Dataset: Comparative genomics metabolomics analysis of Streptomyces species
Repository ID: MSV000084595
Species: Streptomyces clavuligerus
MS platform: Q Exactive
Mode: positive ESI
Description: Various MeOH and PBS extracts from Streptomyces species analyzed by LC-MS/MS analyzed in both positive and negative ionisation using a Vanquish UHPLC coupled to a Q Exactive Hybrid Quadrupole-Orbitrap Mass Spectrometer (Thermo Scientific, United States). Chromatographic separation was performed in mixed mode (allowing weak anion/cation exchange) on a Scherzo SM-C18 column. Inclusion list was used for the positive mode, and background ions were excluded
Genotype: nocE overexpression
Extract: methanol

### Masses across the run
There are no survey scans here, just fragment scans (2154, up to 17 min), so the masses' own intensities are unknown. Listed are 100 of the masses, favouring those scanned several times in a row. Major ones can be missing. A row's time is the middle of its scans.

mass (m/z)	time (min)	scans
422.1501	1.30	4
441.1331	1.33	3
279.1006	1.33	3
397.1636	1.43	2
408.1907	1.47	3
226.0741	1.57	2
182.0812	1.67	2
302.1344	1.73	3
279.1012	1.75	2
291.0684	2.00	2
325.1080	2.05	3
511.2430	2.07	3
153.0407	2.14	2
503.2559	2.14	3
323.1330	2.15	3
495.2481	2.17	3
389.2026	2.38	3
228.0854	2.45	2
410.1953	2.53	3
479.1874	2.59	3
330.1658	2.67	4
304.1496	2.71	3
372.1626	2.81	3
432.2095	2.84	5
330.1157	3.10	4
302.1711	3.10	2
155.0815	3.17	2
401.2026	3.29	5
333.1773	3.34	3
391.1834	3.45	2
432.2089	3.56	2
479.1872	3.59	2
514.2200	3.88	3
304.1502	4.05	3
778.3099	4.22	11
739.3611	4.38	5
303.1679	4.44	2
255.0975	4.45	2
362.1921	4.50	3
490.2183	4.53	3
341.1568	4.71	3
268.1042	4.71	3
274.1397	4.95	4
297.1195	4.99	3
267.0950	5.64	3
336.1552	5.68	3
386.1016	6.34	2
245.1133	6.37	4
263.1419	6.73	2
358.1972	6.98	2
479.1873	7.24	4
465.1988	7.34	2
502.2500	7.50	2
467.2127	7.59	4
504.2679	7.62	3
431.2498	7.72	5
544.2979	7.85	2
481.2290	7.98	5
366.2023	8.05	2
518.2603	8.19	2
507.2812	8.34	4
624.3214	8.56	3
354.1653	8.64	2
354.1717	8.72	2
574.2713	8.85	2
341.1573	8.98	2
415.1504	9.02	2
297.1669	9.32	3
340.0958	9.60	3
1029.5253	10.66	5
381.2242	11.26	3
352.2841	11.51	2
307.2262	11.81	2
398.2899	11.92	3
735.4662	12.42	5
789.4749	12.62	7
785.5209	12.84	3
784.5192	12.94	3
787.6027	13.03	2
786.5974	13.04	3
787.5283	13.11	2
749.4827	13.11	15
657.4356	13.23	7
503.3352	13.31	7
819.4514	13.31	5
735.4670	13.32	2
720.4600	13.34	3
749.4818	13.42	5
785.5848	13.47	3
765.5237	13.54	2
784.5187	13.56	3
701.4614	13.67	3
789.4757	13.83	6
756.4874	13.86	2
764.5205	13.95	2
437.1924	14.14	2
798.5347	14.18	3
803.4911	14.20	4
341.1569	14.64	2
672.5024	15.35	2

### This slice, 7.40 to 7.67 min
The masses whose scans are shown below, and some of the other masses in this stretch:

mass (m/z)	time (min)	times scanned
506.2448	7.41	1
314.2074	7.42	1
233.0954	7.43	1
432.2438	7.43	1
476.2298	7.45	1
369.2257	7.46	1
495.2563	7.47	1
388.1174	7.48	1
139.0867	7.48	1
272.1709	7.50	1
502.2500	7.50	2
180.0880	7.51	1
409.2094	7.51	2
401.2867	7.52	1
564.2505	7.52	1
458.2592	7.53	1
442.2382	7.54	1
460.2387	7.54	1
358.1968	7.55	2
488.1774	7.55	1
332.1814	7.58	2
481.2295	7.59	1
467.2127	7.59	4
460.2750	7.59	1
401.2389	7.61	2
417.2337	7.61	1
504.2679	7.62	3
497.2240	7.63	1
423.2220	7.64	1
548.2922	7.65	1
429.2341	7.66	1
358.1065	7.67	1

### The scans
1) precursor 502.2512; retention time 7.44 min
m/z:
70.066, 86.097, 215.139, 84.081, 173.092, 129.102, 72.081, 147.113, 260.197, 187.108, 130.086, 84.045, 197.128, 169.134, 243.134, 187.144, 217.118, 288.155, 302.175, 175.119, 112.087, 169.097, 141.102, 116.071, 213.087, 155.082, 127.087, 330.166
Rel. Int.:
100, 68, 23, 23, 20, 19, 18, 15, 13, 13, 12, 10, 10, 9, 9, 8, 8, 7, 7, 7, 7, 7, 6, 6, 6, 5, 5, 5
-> Likely formula C21H35N5O9 ([M+H]+, ion C21H36N5O9+). This scan alone may not settle the call.
Fragment ions:
- 70.066 C4H8N+
- 72.081 C4H10N+
- 84.045 C4H6NO+
- 84.081 C5H10N+
- 86.097 C5H12N+
- 112.087 C5H10N3+
- 116.071 C5H10NO2+
- 127.087 C6H11N2O+
- 129.102 C6H13N2O+
- 130.086 C6H12NO2+
- 141.102 C7H13N2O+
- 147.113 C6H15N2O2+
- 155.082 C7H11N2O2+
- 169.097 C8H13N2O2+
- 169.134 C9H17N2O+
- 173.092 C7H13N2O3+
- 175.119 C6H15N4O2+
- 187.108 C8H15N2O3+
- 187.144 C9H19N2O2+
- 197.128 C10H17N2O2+
- 213.087 C9H13N2O4+
- 215.139 C10H19N2O3+
- 217.118 C9H17N2O4+
- 243.134 C11H19N2O4+
- 260.197 C12H26N3O3+
- 288.155 C12H22N3O5+
- 330.166 C14H24N3O6+

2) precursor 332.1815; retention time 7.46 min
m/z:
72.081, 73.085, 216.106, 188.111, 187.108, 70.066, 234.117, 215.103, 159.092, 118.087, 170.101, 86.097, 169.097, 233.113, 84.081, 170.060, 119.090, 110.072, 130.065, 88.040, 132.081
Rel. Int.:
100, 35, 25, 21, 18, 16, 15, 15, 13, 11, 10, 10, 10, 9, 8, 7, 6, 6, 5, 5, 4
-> Tentatively Val-Asp-Val, CC(C)C(N)C(=O)NC(CC(=O)O)C(=O)NC(C(=O)O)C(C)C or a related isomer (C14H25N3O6, [M+H]+).
Fragment ions:
- 70.066 C4H8N+
- 72.081 C4H10N+
- 84.081 C5H10N+
- 86.097 C5H12N+
- 88.040 C3H6NO2+
- 110.072 C5H8N3+
- 118.087 C5H12NO2+
- 130.065 C9H8N+
- 132.081 C9H10N+
- 159.092 C10H11N2+
- 169.097 C8H13N2O2+
- 170.060 C11H8NO+
- 187.108 C8H15N2O3+
- 215.103 C9H15N2O4+
- 233.113 C9H17N2O5+ (C5H9NO lost)

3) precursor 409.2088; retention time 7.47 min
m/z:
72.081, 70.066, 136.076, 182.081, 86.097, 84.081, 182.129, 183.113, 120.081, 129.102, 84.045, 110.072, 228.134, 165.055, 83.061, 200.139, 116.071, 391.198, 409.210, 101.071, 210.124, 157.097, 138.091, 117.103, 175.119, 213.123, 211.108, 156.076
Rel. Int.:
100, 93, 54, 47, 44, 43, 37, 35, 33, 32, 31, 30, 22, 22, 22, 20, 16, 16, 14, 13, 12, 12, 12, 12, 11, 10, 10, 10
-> Tentatively Leu-Asn-Tyr, CC(C)CC(N)C(=O)NC(CC(N)=O)C(=O)NC(Cc1ccc(O)cc1)C(=O)O or a related isomer (C19H28N4O6, [M+H]+). Class: Polypeptides.
Fragment ions:
- 70.066 C4H8N+
- 72.081 C4H10N+
- 83.061 C4H7N2+
- 84.045 C4H6NO+
- 84.081 C5H10N+
- 86.097 C5H12N+
- 101.071 C4H9N2O+
- 110.072 C5H8N3+
- 116.071 C5H10NO2+
- 117.103 C5H13N2O+
- 120.081 C8H10N+
- 129.102 C6H13N2O+
- 136.076 C8H10NO+
- 138.091 C8H12NO+
- 156.076 C6H10N3O2+
- 157.097 C7H13N2O2+
- 165.055 C9H9O3+
- 175.119 C6H15N4O2+
- 182.081 C9H12NO3+
- 182.129 C9H16N3O+
- 183.113 C9H15N2O2+
- 200.139 C9H18N3O2+
- 210.124 C10H16N3O2+
- 211.108 C10H15N2O3+
- 213.123 C10H17N2O3+
- 228.134 C10H18N3O3+
- 391.198 C19H27N4O5+ (H2O lost)
- 409.210 C19H29N4O6+ (precursor)

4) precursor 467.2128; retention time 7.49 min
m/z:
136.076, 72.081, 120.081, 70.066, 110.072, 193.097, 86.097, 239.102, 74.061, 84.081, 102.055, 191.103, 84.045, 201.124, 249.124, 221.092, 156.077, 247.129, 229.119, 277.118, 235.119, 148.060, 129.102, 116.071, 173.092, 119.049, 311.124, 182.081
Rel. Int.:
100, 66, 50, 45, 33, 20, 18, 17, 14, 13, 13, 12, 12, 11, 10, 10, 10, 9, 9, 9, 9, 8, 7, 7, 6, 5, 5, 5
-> Small ions: 173.092 C7H13N2O3+, 156.077 C6H10N3O2+, 136.076 C8H10NO+, 129.102 C6H13N2O+, 120.081 C8H10N+, 116.071 C5H10NO2+, 110.072 C5H8N3+, 102.055 C4H8NO2+, 86.097 C5H12N+, 84.081 C5H10N+, 84.045 C4H6NO+, 74.061 C3H8NO+, 72.081 C4H10N+, 70.066 C4H8N+. Ranked ion formulas (unconfirmed): C21H31N4O8+ 0.28.

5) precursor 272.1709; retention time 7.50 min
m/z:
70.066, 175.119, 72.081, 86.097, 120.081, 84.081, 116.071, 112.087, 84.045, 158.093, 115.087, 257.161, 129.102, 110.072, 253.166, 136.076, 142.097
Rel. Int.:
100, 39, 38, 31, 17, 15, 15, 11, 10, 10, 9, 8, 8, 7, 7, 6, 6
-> Likely formula C11H21N5O3 ([M+H]+, ion C11H22N5O3+). This scan alone may not settle the call.
Fragment ions:
- 70.066 C4H8N+
- 72.081 C4H10N+
- 84.045 C4H6NO+
- 84.081 C5H10N+
- 86.097 C5H12N+
- 110.072 C5H8N3+
- 112.087 C5H10N3+
- 115.087 C5H11N2O+
- 116.071 C5H10NO2+
- 120.081 C8H10N+
- 129.102 C6H13N2O+
- 136.076 C8H10NO+
- 142.097 C6H12N3O+
- 158.093 C6H12N3O2+
- 175.119 C6H15N4O2+ (C5H7NO lost)

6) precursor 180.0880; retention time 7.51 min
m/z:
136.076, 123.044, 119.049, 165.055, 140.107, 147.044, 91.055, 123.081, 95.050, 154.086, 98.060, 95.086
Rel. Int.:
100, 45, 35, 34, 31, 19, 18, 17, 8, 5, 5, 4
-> Ion formula probably C7H10N5O+. This scan alone may not settle the call. Some main peaks are unassigned, so the spectrum may be mixed.

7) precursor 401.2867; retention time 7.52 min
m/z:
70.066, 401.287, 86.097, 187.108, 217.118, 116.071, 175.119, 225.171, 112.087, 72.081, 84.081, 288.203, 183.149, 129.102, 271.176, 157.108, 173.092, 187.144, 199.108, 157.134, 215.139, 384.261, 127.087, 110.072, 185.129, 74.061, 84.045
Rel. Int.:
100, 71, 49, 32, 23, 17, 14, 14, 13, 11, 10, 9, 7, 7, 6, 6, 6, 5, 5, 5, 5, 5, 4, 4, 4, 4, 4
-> Likely formula C18H36N6O4 ([M+H]+, ion C18H37N6O4+).
Fragment ions:
- 70.066 C4H8N+
- 72.081 C4H10N+
- 74.061 C3H8NO+
- 84.045 C4H6NO+
- 84.081 C5H10N+
- 86.097 C5H12N+
- 110.072 C5H8N3+
- 112.087 C5H10N3+
- 116.071 C5H10NO2+
- 127.087 C6H11N2O+
- 129.102 C6H13N2O+
- 157.108 C6H13N4O+
- 157.134 C8H17N2O+
- 173.092 C7H13N2O3+
- 175.119 C6H15N4O2+
- 183.149 C10H19N2O+
- 185.129 C9H17N2O2+
- 187.108 C8H15N2O3+
- 199.108 C9H15N2O3+
- 215.139 C10H19N2O3+
- 217.118 C9H17N2O4+
- 225.171 C11H21N4O+
- 271.176 C12H23N4O3+
- 288.203 C12H26N5O3+
- 384.261 C18H34N5O4+ (NH3 lost)
- 401.287 C18H37N6O4+ (precursor)

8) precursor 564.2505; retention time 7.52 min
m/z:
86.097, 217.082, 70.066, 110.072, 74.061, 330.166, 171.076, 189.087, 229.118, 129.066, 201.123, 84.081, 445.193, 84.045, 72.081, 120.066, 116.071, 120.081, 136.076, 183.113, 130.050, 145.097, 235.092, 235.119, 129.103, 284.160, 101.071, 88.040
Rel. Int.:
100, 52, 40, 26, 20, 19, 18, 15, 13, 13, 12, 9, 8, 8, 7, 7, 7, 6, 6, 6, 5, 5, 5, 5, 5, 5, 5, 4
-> Small ions: 171.076 C7H11N2O3+, 145.097 C6H13N2O2+, 136.076 C8H10NO+, 130.050 C5H8NO3+, 129.103 C6H13N2O+, 129.066 C5H9N2O2+, 120.081 C8H10N+, 120.066 C4H10NO3+, 116.071 C5H10NO2+, 110.072 C5H8N3+, 86.097 C5H12N+, 84.081 C5H10N+, 84.045 C4H6NO+, 74.061 C3H8NO+, 72.081 C4H10N+.

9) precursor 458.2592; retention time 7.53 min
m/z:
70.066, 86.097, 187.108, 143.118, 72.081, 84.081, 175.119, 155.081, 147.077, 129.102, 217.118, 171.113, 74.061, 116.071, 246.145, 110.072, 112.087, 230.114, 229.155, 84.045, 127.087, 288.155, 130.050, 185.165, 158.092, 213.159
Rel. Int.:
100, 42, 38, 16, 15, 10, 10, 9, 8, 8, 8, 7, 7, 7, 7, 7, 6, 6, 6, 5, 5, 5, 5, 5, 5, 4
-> Ion formula probably C20H36N5O7+. This scan alone may not settle the call.
Fragment ions:
- 70.066 C4H8N+
- 72.081 C4H10N+
- 74.061 C3H8NO+
- 84.045 C4H6NO+
- 84.081 C5H10N+
- 86.097 C5H12N+
- 110.072 C5H8N3+
- 112.087 C5H10N3+
- 116.071 C5H10NO2+
- 127.087 C6H11N2O+
- 129.102 C6H13N2O+
- 130.050 C5H8NO3+
- 143.118 C7H15N2O+
- 147.077 C5H11N2O3+
- 155.081 C7H11N2O2+
- 158.092 C6H12N3O2+
- 171.113 C8H15N2O2+
- 175.119 C6H15N4O2+
- 185.165 C10H21N2O+
- 187.108 C8H15N2O3+
- 213.159 C11H21N2O2+
- 217.118 C9H17N2O4+
- 229.155 C11H21N2O3+
- 230.114 C9H16N3O4+
- 246.145 C10H20N3O4+

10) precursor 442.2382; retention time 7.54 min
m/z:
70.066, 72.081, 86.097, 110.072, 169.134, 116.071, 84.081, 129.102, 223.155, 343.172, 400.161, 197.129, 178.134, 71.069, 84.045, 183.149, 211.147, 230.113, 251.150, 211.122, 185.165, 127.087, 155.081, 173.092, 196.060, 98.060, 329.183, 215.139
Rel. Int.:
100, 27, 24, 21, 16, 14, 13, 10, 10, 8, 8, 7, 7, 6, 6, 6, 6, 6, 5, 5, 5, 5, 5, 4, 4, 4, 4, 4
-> Ion formula probably C20H33N4O7+. The selected precursor is its M+1 isotope peak.

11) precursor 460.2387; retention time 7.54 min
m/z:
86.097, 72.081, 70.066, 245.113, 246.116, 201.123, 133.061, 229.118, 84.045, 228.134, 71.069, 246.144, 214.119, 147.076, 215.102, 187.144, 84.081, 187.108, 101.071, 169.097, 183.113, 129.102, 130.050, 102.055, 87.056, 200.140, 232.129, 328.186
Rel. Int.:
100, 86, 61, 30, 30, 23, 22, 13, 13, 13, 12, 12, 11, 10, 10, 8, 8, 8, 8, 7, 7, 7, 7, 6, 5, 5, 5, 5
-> Small ions: 169.097 C8H13N2O2+, 147.076 C5H11N2O3+, 130.050 C5H8NO3+, 129.102 C6H13N2O+, 102.055 C4H8NO2+, 101.071 C4H9N2O+, 87.056 C3H7N2O+, 86.097 C5H12N+, 84.081 C5H10N+, 84.045 C4H6NO+, 72.081 C4H10N+, 70.066 C4H8N+.

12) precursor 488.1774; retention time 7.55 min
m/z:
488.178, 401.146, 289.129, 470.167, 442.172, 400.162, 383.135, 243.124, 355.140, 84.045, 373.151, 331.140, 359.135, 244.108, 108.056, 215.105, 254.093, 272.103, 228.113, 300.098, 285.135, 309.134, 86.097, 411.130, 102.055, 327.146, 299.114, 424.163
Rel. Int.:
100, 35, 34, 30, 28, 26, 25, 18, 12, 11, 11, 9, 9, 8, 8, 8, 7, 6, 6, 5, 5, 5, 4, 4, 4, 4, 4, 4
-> Ion formula probably C22H26N5O8+.
Fragment ions:
- 84.045 C4H6NO+
- 86.097 C5H12N+
- 102.055 C4H8NO2+
- 108.056 C5H6N3+
- 215.105 C12H13N3O+•
- 228.113 C13H14N3O+
- 244.108 C13H14N3O2+
- 254.093 C14H12N3O2+
- 272.103 C14H14N3O3+
- 300.098 C15H14N3O4+
- 309.134 C16H21O6+
- 359.135 C17H19N4O5+
- 373.151 C18H21N4O5+
- 383.135 C19H19N4O5+
- 400.162 C19H22N5O5+ (C3H4O3 lost)
- 401.146 C19H21N4O6+ (C3H5NO2 lost)
- 411.130 C20H19N4O6+ (C2H7NO2 lost)
- 424.163 C21H22N5O5+ (CH2O2 + H2O lost)
- 442.172 C21H24N5O6+ (CH2O2 lost)
- 470.167 C22H24N5O7+ (H2O lost)
- 488.178 C22H26N5O8+ (precursor)

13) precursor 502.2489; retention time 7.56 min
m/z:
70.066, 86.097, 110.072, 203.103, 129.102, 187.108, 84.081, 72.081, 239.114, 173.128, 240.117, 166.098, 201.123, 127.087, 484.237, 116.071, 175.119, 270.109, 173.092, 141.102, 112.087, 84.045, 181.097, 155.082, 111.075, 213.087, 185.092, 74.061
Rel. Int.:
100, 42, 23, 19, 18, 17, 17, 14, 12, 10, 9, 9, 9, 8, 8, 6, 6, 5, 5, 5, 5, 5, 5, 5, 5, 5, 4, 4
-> Ion formula probably C21H36N5O9+.
Fragment ions:
- 70.066 C4H8N+
- 72.081 C4H10N+
- 74.061 C3H8NO+
- 84.045 C4H6NO+
- 84.081 C5H10N+
- 86.097 C5H12N+
- 110.072 C5H8N3+
- 112.087 C5H10N3+
- 116.071 C5H10NO2+
- 127.087 C6H11N2O+
- 129.102 C6H13N2O+
- 141.102 C7H13N2O+
- 155.082 C7H11N2O2+
- 166.098 C8H12N3O+
- 173.092 C7H13N2O3+
- 173.128 C8H17N2O2+
- 175.119 C6H15N4O2+
- 181.097 C9H13N2O2+
- 185.092 C8H13N2O3+
- 187.108 C8H15N2O3+
- 201.123 C9H17N2O3+
- 203.103 C8H15N2O4+
- 213.087 C9H13N2O4+
- 270.109 C11H16N3O5+

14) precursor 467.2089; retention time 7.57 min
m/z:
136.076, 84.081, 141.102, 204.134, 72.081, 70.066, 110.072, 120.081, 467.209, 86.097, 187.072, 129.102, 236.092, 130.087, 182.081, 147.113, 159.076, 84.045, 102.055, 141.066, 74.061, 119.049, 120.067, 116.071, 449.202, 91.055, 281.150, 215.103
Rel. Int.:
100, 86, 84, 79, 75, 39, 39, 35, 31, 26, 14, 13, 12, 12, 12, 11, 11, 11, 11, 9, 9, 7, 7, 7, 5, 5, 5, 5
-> Small ions: 159.076 C6H11N2O3+, 147.113 C6H15N2O2+, 141.102 C7H13N2O+, 141.066 C6H9N2O2+, 136.076 C8H10NO+, 130.087 C6H12NO2+, 129.102 C6H13N2O+, 120.081 C8H10N+, 116.071 C5H10NO2+, 110.072 C5H8N3+, 102.055 C4H8NO2+, 91.055 C7H7+, 86.097 C5H12N+, 84.081 C5H10N+, 84.045 C4H6NO+, 74.061 C3H8NO+, 72.081 C4H10N+, 70.066 C4H8N+. Ranked ion formulas (unconfirmed): C16H31N6O10+ 0.19.

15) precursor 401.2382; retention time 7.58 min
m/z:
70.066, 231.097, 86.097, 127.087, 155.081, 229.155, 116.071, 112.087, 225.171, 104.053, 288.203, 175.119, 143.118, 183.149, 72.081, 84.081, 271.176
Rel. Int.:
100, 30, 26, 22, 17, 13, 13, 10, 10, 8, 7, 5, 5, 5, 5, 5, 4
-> Small ions: 155.081 C7H11N2O2+, 127.087 C6H11N2O+, 116.071 C5H10NO2+, 112.087 C5H10N3+, 86.097 C5H12N+, 70.066 C4H8N+.

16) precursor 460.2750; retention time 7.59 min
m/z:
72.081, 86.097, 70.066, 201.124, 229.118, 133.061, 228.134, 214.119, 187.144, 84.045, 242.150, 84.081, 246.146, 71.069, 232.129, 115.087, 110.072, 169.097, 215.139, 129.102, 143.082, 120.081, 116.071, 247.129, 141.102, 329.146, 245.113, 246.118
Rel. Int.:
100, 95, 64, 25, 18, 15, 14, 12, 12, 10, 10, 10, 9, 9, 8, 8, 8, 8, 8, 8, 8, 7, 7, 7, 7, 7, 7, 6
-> Ion formula probably C20H38N5O7+. This scan alone may not settle the call.
Fragment ions:
- 70.066 C4H8N+
- 72.081 C4H10N+
- 84.045 C4H6NO+
- 84.081 C5H10N+
- 86.097 C5H12N+
- 110.072 C5H8N3+
- 115.087 C5H11N2O+
- 116.071 C5H10NO2+
- 120.081 C8H10N+
- 129.102 C6H13N2O+
- 133.061 C4H9N2O3+
- 141.102 C7H13N2O+
- 143.082 C6H11N2O2+
- 169.097 C8H13N2O2+
- 187.144 C9H19N2O2+
- 201.124 C9H17N2O3+
- 214.119 C9H16N3O3+
- 228.134 C10H18N3O3+
- 229.118 C10H17N2O4+
- 232.129 C9H18N3O4+
- 242.150 C11H20N3O3+
- 245.113 C10H17N2O5+
- 247.129 C10H19N2O5+
- 329.146 C13H21N4O6+

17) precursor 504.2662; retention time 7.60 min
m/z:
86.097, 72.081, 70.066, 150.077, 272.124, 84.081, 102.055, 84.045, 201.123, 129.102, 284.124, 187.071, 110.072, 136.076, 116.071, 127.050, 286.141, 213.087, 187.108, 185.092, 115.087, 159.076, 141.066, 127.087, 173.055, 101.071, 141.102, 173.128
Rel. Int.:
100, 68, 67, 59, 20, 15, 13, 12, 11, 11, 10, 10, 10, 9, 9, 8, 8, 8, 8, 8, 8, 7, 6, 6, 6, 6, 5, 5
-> Likely formula C21H37N5O9 ([M+H]+, ion C21H38N5O9+). This scan alone may not settle the call.
Fragment ions:
- 70.066 C4H8N+
- 72.081 C4H10N+
- 84.045 C4H6NO+
- 84.081 C5H10N+
- 86.097 C5H12N+
- 101.071 C4H9N2O+
- 102.055 C4H8NO2+
- 110.072 C5H8N3+
- 115.087 C5H11N2O+
- 116.071 C5H10NO2+
- 127.050 C5H7N2O2+
- 127.087 C6H11N2O+
- 129.102 C6H13N2O+
- 136.076 C8H10NO+
- 141.066 C6H9N2O2+
- 141.102 C7H13N2O+
- 150.077 C6H8N5+
- 159.076 C6H11N2O3+
- 173.055 C6H9N2O4+
- 173.128 C8H17N2O2+
- 185.092 C8H13N2O3+
- 187.071 C7H11N2O4+
- 187.108 C8H15N2O3+
- 201.123 C9H17N2O3+
- 213.087 C9H13N2O4+
- 272.124 C11H18N3O5+
- 284.124 C12H18N3O5+
- 286.141 C12H20N3O5+

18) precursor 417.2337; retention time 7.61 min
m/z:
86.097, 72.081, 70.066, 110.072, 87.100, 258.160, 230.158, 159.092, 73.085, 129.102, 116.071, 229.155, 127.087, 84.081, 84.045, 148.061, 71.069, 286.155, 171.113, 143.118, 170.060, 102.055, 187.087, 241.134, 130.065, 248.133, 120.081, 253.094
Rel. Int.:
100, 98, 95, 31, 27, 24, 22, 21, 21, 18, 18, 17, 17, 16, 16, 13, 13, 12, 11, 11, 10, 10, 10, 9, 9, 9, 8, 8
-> Small ions: 171.113 C8H15N2O2+, 159.092 C10H11N2+, 143.118 C7H15N2O+, 130.065 C9H8N+, 129.102 C6H13N2O+, 127.087 C6H11N2O+, 120.081 C8H10N+, 116.071 C5H10NO2+, 110.072 C5H8N3+, 102.055 C4H8NO2+, 86.097 C5H12N+, 84.081 C5H10N+, 84.045 C4H6NO+, 72.081 C4H10N+, 70.066 C4H8N+. Ranked ion formulas (unconfirmed): C18H33N4O7+ 0.10.

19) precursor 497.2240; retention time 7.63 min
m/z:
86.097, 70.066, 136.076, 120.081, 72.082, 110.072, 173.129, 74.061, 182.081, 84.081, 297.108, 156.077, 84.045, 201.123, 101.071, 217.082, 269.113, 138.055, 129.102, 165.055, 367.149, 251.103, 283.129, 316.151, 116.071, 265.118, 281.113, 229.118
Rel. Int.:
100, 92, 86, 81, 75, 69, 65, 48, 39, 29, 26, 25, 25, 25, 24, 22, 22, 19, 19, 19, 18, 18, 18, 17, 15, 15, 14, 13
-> Ion formula probably C22H33N4O9+.
Fragment ions:
- 70.066 C4H8N+
- 72.082 C4H10N+
- 74.061 C3H8NO+
- 84.045 C4H6NO+
- 84.081 C5H10N+
- 86.097 C5H12N+
- 101.071 C4H9N2O+
- 110.072 C5H8N3+
- 116.071 C5H10NO2+
- 120.081 C8H10N+
- 129.102 C6H13N2O+
- 136.076 C8H10NO+
- 138.055 C7H8NO2+
- 156.077 C6H10N3O2+
- 165.055 C9H9O3+
- 173.129 C8H17N2O2+
- 182.081 C9H12NO3+
- 201.123 C9H17N2O3+
- 217.082 C8H13N2O5+
- 229.118 C10H17N2O4+
- 251.103 C12H15N2O4+
- 265.118 C13H17N2O4+
- 281.113 C13H17N2O5+
- 283.129 C13H19N2O5+
- 297.108 C13H17N2O6+
- 316.151 C13H22N3O6+
Chance of each structure for C22H32N4O9 [M+H]+:
- CCC(C)C(NC(=O)C(N)CO)C(=O)NC(Cc1ccc(O)cc1)C(=O)NC(CC(=O)O)C(=O)O, p=0.15
- CC(C)CC(NC(=O)C(N)CO)C(=O)NC(CC(=O)O)C(=O)NC(Cc1ccc(O)cc1)C(=O)O (in silico), p=0.03
- other, p=0.82

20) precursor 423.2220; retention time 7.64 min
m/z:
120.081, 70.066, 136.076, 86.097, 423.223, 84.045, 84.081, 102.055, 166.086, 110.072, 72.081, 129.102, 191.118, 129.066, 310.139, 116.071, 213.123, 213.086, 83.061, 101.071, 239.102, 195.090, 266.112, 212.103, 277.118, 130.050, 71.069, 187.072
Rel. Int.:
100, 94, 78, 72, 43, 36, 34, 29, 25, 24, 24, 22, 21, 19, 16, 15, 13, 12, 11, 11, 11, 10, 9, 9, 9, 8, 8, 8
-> Likely formula C18H32N4O6 ([M+Na]+, ion C18H32N4NaO6+). This ion alone may not settle the call.
Fragment ions:
- 70.066 C4H8N+
- 72.081 C4H10N+
- 83.061 C4H7N2+
- 84.045 C4H6NO+
- 84.081 C5H10N+
- 86.097 C5H12N+
- 101.071 C4H9N2O+
- 102.055 C4H8NO2+
- 110.072 C5H8N3+
- 116.071 C5H10NO2+
- 120.081 C8H10N+
- 129.066 C5H9N2O2+
- 129.102 C6H13N2O+
- 130.050 C5H8NO3+
- 136.076 C8H10NO+
- 166.086 C9H12NO2+
- 187.072 C7H11N2O4+
- 191.118 C11H15N2O+
- 212.103 C9H14N3O3+
- 213.123 C10H17N2O3+
- 239.102 C11H15N2O4+
- 266.112 C10H17N3NaO4+
- 310.139 C12H21N3NaO5+
- 423.223 C18H32N4NaO6+ (precursor)

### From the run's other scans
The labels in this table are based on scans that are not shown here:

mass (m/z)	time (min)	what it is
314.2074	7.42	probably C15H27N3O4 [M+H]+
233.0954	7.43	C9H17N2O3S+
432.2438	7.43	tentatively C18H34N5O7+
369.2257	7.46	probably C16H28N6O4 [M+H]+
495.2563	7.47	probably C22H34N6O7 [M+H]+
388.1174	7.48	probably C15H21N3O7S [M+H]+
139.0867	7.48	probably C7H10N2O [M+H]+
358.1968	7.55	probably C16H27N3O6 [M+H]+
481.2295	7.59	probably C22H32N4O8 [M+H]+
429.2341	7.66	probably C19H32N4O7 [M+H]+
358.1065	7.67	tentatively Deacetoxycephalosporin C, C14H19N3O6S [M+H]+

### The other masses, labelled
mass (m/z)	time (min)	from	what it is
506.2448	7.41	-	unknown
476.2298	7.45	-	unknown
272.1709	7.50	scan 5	probably C11H21N5O3 [M+H]+
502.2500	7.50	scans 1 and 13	probably C21H35N5O9 [M+H]+
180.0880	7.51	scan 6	tentatively C7H10N5O+ (the spectrum may be mixed)
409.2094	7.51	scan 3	tentatively Leu-Asn-Tyr or an isomer, C19H28N4O6 [M+H]+
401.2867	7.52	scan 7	probably C18H36N6O4 [M+H]+
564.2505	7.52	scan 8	unknown
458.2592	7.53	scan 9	tentatively C20H36N5O7+
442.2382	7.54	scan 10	perhaps an isotope peak of C20H33N4O7+
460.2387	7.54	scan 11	unknown
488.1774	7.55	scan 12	tentatively C22H26N5O8+
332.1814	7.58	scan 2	tentatively Val-Asp-Val or an isomer, C14H25N3O6 [M+H]+
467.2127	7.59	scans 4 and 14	unknown
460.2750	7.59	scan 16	tentatively C20H38N5O7+
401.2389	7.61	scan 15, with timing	probably [M+H]+ of the molecule that gives 423.2220 (C18H32N4O6)
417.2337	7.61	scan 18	unknown
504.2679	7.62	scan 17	probably C21H37N5O9 [M+H]+
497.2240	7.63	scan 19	tentatively C22H33N4O9+
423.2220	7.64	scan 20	probably C18H32N4O6 [M+Na]+
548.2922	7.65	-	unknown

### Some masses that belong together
- At 7.64 min, 2 masses probably come from one molecule, C18H32N4O6: 423.2220 [M+Na]+ and 401.2389 [M+H]+.